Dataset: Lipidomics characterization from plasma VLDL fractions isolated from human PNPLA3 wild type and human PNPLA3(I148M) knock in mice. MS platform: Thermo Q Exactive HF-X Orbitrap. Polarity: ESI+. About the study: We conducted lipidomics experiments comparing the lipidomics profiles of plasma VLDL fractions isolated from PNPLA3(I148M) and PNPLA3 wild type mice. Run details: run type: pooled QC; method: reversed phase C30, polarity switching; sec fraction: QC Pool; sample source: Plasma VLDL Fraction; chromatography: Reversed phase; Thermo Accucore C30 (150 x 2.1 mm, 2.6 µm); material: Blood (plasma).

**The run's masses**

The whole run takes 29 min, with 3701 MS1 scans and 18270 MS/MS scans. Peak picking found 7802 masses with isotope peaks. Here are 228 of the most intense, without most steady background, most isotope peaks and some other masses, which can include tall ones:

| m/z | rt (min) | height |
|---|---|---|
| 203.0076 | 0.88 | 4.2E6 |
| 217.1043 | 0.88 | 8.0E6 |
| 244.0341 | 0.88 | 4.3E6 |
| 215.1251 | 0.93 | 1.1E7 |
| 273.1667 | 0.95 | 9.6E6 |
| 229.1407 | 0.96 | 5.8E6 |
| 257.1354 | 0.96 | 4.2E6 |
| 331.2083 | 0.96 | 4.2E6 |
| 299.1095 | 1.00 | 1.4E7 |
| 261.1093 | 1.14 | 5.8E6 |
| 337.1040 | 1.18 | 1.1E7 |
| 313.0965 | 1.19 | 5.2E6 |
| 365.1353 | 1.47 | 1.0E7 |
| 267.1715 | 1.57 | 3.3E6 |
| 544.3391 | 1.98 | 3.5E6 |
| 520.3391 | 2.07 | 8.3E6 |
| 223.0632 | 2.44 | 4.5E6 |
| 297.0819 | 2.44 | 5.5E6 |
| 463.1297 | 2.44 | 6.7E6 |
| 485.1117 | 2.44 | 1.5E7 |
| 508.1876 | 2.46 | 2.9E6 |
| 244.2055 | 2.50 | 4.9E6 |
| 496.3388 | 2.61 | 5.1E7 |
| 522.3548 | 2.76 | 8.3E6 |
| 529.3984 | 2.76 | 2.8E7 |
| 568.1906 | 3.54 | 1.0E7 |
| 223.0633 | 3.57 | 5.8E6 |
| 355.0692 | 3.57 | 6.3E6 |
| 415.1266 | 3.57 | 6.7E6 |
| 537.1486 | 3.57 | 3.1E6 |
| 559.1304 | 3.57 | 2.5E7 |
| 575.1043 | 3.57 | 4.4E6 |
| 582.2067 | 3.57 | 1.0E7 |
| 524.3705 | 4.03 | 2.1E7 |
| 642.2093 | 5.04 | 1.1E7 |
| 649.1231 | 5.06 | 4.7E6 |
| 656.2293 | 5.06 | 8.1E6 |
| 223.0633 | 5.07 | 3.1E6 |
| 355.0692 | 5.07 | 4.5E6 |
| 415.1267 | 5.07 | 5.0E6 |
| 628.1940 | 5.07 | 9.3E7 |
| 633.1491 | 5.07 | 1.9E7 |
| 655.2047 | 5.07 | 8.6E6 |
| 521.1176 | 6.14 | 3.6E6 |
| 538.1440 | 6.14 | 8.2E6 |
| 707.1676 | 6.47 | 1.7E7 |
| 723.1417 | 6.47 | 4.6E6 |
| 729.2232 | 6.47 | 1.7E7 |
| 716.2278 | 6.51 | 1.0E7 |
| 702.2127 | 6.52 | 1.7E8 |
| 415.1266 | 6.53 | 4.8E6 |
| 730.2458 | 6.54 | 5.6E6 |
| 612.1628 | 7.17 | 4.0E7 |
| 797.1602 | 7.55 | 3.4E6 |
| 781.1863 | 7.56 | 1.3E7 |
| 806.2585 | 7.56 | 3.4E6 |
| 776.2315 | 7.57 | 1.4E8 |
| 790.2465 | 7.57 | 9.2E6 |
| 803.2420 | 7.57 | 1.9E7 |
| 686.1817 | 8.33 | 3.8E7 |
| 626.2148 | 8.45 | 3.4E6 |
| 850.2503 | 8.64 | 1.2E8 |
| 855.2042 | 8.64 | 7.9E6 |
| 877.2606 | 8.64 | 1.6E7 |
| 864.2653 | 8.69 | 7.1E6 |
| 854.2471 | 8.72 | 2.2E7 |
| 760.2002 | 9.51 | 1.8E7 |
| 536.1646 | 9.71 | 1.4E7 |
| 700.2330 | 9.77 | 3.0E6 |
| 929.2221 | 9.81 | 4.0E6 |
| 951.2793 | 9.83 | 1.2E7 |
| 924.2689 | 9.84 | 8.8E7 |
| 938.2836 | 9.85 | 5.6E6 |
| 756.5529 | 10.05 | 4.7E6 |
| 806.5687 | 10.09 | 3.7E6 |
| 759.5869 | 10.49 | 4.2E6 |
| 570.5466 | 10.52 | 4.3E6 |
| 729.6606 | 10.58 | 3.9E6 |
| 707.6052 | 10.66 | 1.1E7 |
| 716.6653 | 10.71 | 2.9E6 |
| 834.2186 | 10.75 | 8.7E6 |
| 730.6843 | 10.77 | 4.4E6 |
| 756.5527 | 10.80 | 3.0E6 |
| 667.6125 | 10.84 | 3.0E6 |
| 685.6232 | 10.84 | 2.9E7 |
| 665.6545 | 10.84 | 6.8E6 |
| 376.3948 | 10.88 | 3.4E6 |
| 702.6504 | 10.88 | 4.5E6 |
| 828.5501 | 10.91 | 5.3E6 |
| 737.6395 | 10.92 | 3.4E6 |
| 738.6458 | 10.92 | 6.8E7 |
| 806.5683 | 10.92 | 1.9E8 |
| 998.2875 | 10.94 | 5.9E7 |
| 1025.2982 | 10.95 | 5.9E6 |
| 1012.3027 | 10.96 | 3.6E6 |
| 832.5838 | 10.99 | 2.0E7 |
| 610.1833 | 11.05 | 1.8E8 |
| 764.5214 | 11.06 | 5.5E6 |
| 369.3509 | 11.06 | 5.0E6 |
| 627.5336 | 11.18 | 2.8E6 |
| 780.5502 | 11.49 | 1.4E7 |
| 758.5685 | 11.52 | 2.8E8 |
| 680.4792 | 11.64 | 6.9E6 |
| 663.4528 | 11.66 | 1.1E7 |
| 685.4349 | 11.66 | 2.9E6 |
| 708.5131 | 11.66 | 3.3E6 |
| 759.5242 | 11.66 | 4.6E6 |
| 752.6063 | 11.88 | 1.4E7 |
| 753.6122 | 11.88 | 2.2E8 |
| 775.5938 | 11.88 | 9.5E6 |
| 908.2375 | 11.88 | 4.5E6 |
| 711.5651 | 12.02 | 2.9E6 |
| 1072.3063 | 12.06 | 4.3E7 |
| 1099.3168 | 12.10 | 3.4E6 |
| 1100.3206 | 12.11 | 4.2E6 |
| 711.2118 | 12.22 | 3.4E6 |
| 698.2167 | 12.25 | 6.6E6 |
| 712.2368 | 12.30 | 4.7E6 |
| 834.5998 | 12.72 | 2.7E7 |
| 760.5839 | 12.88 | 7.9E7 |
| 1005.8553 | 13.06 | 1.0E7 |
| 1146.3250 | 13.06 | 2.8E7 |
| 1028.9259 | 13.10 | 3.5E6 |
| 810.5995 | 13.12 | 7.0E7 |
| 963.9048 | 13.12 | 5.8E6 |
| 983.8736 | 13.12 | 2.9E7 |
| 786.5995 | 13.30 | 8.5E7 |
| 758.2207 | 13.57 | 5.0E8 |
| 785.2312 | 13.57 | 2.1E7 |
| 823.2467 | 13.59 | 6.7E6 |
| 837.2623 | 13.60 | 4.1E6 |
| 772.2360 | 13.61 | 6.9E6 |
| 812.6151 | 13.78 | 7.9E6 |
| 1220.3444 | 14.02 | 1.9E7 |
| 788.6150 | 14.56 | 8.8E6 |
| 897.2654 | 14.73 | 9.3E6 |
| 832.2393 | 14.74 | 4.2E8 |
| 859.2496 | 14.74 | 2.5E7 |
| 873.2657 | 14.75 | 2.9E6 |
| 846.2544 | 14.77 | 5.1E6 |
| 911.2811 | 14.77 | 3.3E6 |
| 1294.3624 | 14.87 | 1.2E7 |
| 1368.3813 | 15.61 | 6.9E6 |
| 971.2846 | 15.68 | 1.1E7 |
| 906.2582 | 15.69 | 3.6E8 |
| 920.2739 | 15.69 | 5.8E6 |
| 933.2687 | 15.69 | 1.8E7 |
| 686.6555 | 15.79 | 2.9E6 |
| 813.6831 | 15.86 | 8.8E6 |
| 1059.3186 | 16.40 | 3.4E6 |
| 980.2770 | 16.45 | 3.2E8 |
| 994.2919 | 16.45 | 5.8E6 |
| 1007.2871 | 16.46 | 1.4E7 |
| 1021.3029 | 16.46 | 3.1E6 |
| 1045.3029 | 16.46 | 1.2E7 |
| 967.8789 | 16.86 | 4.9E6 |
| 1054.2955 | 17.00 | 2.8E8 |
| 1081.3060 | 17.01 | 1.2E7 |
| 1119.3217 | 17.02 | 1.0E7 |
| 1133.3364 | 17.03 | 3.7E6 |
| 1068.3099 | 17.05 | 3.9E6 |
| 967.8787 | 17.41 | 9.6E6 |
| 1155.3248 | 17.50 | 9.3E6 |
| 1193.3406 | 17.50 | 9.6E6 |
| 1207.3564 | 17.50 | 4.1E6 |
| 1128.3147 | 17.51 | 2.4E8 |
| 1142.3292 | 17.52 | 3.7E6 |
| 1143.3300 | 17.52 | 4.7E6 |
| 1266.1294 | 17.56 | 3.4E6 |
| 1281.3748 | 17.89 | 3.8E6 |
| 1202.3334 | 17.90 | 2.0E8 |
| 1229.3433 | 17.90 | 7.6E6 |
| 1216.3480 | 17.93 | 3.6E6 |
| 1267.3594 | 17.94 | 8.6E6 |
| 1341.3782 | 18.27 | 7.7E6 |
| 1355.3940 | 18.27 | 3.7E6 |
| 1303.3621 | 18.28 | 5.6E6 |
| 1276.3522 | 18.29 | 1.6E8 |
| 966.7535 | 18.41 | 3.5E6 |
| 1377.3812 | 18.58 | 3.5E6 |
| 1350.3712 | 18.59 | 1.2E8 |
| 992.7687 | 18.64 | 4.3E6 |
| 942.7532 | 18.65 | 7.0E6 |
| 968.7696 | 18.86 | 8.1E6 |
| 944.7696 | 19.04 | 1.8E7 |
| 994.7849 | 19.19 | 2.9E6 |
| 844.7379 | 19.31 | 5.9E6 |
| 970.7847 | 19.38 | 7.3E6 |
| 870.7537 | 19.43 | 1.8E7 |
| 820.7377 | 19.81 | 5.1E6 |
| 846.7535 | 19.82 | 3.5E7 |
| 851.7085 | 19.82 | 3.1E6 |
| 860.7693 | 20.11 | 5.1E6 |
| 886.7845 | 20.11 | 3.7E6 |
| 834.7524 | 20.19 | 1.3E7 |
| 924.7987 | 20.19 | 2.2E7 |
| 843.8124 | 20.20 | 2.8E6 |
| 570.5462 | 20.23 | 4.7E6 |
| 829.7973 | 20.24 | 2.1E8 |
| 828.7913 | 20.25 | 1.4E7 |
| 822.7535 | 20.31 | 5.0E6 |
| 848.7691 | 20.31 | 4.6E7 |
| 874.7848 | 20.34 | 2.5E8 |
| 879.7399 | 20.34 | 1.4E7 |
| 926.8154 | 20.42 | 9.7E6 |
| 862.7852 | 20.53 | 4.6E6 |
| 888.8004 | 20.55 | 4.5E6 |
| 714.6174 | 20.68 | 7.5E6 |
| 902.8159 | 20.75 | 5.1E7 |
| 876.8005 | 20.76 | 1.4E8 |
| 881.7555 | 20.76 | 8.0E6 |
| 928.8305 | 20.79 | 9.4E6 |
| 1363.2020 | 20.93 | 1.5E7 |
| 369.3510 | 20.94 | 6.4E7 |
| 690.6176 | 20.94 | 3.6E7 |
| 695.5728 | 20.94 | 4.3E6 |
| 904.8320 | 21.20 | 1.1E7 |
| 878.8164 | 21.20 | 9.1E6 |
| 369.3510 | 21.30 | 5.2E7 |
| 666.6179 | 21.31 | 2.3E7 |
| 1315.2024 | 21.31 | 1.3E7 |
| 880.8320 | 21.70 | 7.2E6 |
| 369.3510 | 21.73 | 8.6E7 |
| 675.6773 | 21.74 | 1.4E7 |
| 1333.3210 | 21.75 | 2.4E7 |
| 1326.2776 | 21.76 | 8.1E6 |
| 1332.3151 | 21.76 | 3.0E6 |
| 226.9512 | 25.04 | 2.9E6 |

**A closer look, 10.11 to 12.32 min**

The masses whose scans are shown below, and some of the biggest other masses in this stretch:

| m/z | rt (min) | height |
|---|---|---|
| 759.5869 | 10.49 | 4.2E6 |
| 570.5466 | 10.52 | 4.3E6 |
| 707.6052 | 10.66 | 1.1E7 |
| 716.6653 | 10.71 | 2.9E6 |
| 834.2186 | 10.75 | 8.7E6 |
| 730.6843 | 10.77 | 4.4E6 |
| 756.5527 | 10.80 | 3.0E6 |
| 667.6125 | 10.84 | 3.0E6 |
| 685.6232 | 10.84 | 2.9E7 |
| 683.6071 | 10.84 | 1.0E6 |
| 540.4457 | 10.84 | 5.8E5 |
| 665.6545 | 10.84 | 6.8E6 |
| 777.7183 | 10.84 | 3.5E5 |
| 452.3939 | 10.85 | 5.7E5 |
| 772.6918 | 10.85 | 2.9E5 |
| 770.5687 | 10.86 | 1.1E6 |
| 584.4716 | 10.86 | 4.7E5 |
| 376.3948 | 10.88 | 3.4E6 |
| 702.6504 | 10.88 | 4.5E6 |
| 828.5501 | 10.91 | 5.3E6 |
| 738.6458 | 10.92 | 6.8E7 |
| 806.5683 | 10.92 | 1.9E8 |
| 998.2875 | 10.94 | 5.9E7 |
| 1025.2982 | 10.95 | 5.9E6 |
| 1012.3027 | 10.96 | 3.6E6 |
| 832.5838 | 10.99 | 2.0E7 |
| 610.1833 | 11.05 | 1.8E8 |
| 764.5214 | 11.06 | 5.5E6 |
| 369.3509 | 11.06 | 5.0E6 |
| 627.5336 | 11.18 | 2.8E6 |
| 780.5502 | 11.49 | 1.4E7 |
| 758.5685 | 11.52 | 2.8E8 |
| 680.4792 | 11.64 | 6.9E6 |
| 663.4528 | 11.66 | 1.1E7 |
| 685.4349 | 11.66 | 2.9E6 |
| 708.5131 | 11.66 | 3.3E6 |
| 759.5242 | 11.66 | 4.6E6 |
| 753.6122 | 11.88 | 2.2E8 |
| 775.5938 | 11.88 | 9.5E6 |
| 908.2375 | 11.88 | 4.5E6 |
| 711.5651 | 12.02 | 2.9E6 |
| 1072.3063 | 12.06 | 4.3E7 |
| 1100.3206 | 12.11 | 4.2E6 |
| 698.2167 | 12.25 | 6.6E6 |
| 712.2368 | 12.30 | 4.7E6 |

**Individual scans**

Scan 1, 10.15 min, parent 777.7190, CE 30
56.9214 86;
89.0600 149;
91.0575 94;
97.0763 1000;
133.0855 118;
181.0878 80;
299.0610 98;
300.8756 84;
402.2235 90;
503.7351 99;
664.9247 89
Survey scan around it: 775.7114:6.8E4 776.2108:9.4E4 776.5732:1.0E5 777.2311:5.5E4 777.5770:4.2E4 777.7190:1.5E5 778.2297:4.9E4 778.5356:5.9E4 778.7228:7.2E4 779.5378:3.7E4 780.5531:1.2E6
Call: Fragments with one fitting formula: 97.0763 C5H9N2+, 89.0600 C4H9O2+. No formula scored well. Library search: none.

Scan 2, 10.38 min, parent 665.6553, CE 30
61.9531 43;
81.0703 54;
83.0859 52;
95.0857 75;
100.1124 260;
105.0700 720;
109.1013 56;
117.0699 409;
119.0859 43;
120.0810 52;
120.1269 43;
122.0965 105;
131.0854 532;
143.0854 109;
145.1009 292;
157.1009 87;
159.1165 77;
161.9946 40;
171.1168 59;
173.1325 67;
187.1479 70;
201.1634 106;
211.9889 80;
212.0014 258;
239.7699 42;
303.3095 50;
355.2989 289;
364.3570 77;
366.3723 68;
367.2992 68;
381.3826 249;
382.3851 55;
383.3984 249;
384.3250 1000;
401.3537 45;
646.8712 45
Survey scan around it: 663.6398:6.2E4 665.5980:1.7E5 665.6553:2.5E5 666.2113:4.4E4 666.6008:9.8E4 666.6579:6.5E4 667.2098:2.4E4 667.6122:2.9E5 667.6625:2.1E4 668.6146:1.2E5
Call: Likely formula C42H84N2O3 ([M+H]+, ion C42H85N2O3+). (p = 0.76).
Structure candidates for C42H84N2O3 [M+H]+, most likely first:
CCCCCCCCCCCCCCCCCC(=O)NCCCCCCNC(=O)CCCCCCCCCCC(O)CCCCCC (in silico), p=0.11
not listed, p=0.89

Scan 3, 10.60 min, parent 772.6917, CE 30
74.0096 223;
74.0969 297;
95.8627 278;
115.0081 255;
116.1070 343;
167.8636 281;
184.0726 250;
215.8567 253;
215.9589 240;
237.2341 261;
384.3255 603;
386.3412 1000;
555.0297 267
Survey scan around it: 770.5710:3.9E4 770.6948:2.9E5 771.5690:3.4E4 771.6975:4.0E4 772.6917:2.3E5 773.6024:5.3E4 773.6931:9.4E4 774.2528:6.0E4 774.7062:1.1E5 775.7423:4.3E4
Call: Fragments with one fitting formula: 116.1070 C6H14NO+, 74.0969 C4H12N+. No formula scored well. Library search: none.

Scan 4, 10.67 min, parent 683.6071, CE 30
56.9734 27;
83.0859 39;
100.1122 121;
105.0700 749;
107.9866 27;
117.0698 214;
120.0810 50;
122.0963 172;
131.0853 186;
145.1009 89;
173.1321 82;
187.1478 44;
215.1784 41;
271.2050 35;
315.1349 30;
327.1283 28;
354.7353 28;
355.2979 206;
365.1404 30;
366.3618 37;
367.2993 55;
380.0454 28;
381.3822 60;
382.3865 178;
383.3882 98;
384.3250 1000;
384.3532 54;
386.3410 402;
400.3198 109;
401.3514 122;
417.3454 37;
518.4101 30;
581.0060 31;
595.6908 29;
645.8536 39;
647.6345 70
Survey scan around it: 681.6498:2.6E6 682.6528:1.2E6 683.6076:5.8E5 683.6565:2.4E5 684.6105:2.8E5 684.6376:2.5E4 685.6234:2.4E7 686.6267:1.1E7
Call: Fragments with one fitting formula: 131.0853 C10H11+, 122.0963 C8H12N+, 117.0698 C9H9+, 105.0700 C8H9+, 100.1122 C6H14N+. No formula scored well. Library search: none.

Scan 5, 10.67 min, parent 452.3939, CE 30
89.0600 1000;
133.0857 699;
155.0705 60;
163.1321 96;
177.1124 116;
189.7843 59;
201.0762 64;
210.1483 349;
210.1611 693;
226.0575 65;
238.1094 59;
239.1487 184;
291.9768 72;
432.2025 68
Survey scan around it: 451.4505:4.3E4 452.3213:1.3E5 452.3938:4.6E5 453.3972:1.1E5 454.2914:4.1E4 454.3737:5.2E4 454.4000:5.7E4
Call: Best ion formula, uncertain: C24H54NO6+. (p = 0.76) Class: Organooxygen compounds.

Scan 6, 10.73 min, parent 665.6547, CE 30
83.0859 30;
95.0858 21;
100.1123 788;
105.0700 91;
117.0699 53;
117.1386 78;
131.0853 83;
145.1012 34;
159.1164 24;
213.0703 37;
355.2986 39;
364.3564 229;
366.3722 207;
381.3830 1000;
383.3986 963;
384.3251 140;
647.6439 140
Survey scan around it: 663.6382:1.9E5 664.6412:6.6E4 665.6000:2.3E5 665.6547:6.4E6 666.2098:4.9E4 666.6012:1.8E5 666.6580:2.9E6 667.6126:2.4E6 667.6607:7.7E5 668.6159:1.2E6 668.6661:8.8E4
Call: Likely formula C42H84N2O3 ([M+H]+, ion C42H85N2O3+).

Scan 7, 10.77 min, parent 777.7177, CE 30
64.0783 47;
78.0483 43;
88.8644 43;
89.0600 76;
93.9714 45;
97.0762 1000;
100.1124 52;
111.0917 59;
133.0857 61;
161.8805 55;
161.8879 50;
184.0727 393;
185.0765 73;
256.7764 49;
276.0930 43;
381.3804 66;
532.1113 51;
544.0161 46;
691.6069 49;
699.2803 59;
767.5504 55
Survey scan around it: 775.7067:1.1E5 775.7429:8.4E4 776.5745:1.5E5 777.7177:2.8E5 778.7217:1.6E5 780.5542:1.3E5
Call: Fragments with one fitting formula: 133.0857 C6H13O3+, 111.0917 C6H11N2+, 100.1124 C6H14N+, 97.0762 C5H9N2+, 89.0600 C4H9O2+. No formula scored well. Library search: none.

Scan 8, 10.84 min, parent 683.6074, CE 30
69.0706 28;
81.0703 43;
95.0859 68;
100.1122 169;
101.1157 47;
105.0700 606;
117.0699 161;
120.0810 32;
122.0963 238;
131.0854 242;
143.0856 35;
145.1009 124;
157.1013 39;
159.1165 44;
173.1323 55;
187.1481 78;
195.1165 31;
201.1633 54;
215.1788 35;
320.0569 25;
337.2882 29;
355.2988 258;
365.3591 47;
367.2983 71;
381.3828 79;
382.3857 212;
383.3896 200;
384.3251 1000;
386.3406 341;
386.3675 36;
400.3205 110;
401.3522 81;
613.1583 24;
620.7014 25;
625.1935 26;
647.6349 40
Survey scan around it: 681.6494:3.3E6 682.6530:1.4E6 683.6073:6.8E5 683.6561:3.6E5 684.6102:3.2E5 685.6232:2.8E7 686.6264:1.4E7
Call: Fragments with one fitting formula: 131.0854 C10H11+, 122.0963 C8H12N+, 117.0699 C9H9+, 105.0700 C8H9+, 100.1122 C6H14N+. No formula scored well. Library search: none.

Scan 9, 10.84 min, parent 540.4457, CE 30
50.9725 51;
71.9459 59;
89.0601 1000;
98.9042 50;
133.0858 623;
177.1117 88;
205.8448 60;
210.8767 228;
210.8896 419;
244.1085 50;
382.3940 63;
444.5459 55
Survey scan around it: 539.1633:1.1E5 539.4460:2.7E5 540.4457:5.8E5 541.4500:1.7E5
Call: Best ion formula, uncertain: C28H62NO8+. The call may need more than this one scan. (p = 0.68).
Structure candidates for C28H58O8 [M+NH4]+, most likely first:
Poly THF n7, OCCCCOCCCCOCCCCOCCCCOCCCCOCCCCOCCCCO, p=0.14
not listed, p=0.86

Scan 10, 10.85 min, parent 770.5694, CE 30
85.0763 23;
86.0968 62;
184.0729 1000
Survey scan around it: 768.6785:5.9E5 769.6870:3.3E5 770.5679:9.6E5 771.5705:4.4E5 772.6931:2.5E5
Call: Ion formula C43H81NO8P+; adduct and structure open. (p = 1.00) Class: Glycerophospholipids.

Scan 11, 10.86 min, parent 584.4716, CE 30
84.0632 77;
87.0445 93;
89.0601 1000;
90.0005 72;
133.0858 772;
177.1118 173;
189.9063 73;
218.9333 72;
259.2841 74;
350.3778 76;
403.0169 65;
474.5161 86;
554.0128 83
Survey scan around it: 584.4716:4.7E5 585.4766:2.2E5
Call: [M+NH4]+ of C30H62O9; a weak lead is CCCCCCCCCCCCCCOCCOCCOCCOCCOCCOCCOCCOCCO or something close to it. (p = 0.52). Class: Organooxygen compounds.
Structure candidates for C30H62O9 [M+NH4]+, most likely first:
CCCCCCCCCCCCCCOCCOCCOCCOCCOCCOCCOCCOCCO, p=0.44
not listed, p=0.56

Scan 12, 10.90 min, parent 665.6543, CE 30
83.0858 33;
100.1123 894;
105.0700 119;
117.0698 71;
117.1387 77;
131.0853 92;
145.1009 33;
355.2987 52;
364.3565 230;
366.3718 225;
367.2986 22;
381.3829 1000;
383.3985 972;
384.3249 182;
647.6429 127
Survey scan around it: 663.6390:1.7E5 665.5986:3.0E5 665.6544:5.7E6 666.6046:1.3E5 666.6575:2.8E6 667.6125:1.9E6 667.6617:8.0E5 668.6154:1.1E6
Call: Likely formula C42H84N2O3 ([M+H]+, ion C42H85N2O3+).

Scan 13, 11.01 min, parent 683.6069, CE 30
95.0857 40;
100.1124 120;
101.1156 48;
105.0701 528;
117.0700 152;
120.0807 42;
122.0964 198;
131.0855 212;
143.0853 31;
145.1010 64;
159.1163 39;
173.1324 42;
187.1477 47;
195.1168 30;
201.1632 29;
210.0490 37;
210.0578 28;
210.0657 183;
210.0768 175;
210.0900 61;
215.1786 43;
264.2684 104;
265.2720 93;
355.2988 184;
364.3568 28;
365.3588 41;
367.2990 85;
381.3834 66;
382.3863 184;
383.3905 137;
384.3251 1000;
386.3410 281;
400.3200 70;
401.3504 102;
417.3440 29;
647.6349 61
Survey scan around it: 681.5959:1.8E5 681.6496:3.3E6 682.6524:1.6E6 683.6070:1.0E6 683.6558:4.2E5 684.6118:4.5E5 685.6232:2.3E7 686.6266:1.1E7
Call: Fragments with one fitting formula: 131.0855 C10H11+, 122.0964 C8H12N+, 117.0700 C9H9+, 105.0701 C8H9+, 100.1124 C6H14N+. No formula scored well. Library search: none.

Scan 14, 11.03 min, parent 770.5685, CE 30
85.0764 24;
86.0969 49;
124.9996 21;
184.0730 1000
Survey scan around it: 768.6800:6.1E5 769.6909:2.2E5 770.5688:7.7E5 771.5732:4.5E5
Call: Ion formula C43H81NO8P+; adduct and structure open. (p = 1.00) Class: Glycerophospholipids.

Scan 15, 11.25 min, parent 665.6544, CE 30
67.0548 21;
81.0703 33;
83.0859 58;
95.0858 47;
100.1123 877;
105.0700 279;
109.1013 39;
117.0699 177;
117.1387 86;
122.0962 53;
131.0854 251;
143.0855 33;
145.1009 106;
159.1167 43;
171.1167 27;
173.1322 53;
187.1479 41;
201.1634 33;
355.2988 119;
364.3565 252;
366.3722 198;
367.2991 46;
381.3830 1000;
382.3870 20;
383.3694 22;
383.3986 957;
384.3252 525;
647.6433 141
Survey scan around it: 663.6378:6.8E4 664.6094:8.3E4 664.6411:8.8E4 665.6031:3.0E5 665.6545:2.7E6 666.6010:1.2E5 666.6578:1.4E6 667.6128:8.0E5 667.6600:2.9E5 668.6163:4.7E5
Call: Likely formula C42H84N2O3 ([M+H]+, ion C42H85N2O3+).

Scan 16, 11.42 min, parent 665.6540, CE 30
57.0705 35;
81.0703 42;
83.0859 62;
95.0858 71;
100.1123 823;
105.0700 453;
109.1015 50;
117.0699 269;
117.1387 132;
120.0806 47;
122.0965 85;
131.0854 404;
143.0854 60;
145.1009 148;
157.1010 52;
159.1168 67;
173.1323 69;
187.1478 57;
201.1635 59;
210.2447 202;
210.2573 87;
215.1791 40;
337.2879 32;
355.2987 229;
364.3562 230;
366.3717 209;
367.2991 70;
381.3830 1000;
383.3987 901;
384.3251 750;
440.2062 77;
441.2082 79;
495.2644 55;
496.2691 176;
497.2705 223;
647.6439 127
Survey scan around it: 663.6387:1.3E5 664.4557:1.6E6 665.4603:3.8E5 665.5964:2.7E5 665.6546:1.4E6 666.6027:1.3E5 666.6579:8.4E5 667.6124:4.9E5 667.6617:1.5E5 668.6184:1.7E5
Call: Losses from the precursor: H2O to 647.6439. Likely formula C42H84N2O3 ([M+H]+, ion C42H85N2O3+).

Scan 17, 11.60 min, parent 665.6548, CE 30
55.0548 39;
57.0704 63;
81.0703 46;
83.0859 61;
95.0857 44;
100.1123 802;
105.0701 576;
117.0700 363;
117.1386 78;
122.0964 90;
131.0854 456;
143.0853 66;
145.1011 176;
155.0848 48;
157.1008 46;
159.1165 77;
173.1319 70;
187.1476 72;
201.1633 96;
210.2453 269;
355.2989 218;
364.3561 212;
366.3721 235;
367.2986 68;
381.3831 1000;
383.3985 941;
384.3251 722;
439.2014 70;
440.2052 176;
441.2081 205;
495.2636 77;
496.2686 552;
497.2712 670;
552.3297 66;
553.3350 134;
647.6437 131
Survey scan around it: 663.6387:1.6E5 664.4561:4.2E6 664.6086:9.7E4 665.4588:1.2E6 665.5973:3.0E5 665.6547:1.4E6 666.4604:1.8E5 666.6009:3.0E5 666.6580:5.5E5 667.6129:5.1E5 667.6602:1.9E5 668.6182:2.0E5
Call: Likely formula C42H84N2O3 ([M+H]+, ion C42H85N2O3+). The spectrum may be mixed.

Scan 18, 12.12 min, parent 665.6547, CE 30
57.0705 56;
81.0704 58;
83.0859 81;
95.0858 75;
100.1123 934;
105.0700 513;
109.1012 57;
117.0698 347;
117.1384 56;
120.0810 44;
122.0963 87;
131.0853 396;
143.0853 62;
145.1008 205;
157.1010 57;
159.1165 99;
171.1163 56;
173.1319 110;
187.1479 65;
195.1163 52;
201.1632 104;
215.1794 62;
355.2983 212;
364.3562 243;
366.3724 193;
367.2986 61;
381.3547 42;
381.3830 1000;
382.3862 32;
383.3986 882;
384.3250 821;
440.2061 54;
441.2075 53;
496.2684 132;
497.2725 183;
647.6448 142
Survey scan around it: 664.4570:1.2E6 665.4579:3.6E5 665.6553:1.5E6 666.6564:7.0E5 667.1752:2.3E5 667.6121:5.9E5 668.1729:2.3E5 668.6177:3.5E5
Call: Losses from the precursor: H2O to 647.6448. Likely formula C42H84N2O3 ([M+H]+, ion C42H85N2O3+).

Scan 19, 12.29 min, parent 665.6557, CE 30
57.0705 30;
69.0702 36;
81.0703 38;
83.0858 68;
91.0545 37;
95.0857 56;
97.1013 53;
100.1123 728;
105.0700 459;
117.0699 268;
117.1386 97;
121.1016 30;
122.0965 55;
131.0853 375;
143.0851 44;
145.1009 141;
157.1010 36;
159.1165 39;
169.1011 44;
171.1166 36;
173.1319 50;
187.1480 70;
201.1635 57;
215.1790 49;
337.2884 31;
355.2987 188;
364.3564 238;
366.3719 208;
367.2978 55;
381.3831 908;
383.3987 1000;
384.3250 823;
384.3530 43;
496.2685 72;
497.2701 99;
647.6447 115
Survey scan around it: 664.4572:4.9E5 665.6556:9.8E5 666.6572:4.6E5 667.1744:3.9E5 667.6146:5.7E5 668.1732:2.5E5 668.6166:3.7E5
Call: Likely formula C42H84N2O3 ([M+H]+, ion C42H85N2O3+).

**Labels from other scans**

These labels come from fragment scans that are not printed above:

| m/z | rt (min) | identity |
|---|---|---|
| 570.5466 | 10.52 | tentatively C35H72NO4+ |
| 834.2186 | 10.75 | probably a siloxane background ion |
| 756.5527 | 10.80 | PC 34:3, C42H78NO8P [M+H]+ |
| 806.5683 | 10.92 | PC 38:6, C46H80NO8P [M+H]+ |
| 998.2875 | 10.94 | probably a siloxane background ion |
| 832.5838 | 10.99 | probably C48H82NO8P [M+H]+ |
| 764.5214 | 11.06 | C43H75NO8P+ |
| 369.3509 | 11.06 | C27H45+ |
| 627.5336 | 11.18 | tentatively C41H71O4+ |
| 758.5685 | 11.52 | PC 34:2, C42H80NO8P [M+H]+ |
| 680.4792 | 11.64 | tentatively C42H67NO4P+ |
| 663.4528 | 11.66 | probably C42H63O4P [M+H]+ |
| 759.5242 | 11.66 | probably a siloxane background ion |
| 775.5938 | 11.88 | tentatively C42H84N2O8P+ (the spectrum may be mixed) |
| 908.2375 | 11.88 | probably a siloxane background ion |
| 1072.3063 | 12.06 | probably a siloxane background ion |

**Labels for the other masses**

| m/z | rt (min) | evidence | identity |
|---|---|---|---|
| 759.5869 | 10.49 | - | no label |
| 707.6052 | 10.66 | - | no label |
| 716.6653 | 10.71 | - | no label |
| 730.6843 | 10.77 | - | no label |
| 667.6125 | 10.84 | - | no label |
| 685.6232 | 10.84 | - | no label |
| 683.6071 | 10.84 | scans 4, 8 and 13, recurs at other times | no label (perhaps background, or a peak's tail) |
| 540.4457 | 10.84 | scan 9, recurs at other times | tentatively C28H62NO8+ (perhaps background, or a peak's tail) |
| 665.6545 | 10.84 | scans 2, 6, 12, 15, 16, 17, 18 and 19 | probably C42H84N2O3 [M+H]+ |
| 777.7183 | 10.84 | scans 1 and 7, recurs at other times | no label (perhaps background, or a peak's tail) |
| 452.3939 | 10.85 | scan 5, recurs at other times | tentatively C24H54NO6+ (perhaps background, or a peak's tail) |
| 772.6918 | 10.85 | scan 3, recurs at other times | no label (perhaps background, or a peak's tail) |
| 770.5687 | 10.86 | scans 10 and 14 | C43H81NO8P+ |
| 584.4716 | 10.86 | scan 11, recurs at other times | tentatively CCCCCCCCCCCCCCOCCOCCOCCOCCOCCOCCOCCOCCO or an isomer, C30H62O9 [M+NH4]+, usually a lab contaminant (perhaps background, or a peak's tail) |
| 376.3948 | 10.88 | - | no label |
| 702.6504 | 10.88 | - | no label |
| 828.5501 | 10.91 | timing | probably [M+Na]+ of the molecule that gives 806.5683 (PC 38:6) |
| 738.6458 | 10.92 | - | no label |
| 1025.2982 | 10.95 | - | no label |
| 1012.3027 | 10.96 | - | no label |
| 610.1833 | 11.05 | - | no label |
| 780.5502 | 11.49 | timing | probably [M+Na]+ of the molecule that gives 758.5685 (PC 34:2) |
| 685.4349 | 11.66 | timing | probably [M+Na]+ of the molecule that gives 663.4528 (C42H63O4P) |
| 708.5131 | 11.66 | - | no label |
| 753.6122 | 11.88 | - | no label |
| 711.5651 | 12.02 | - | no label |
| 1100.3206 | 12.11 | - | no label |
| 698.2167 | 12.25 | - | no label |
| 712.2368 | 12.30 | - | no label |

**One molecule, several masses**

- At 10.92 min, 2 masses probably come from one molecule, PC 38:6 (C46H80NO8P): 806.5683 [M+H]+ and 828.5501 [M+Na]+.
- At 11.52 min, 2 masses probably come from one molecule, PC 34:2 (C42H80NO8P): 758.5685 [M+H]+ and 780.5502 [M+Na]+.
- At 11.66 min, 2 masses probably come from one molecule, C42H63O4P: 663.4528 [M+H]+ and 685.4349 [M+Na]+.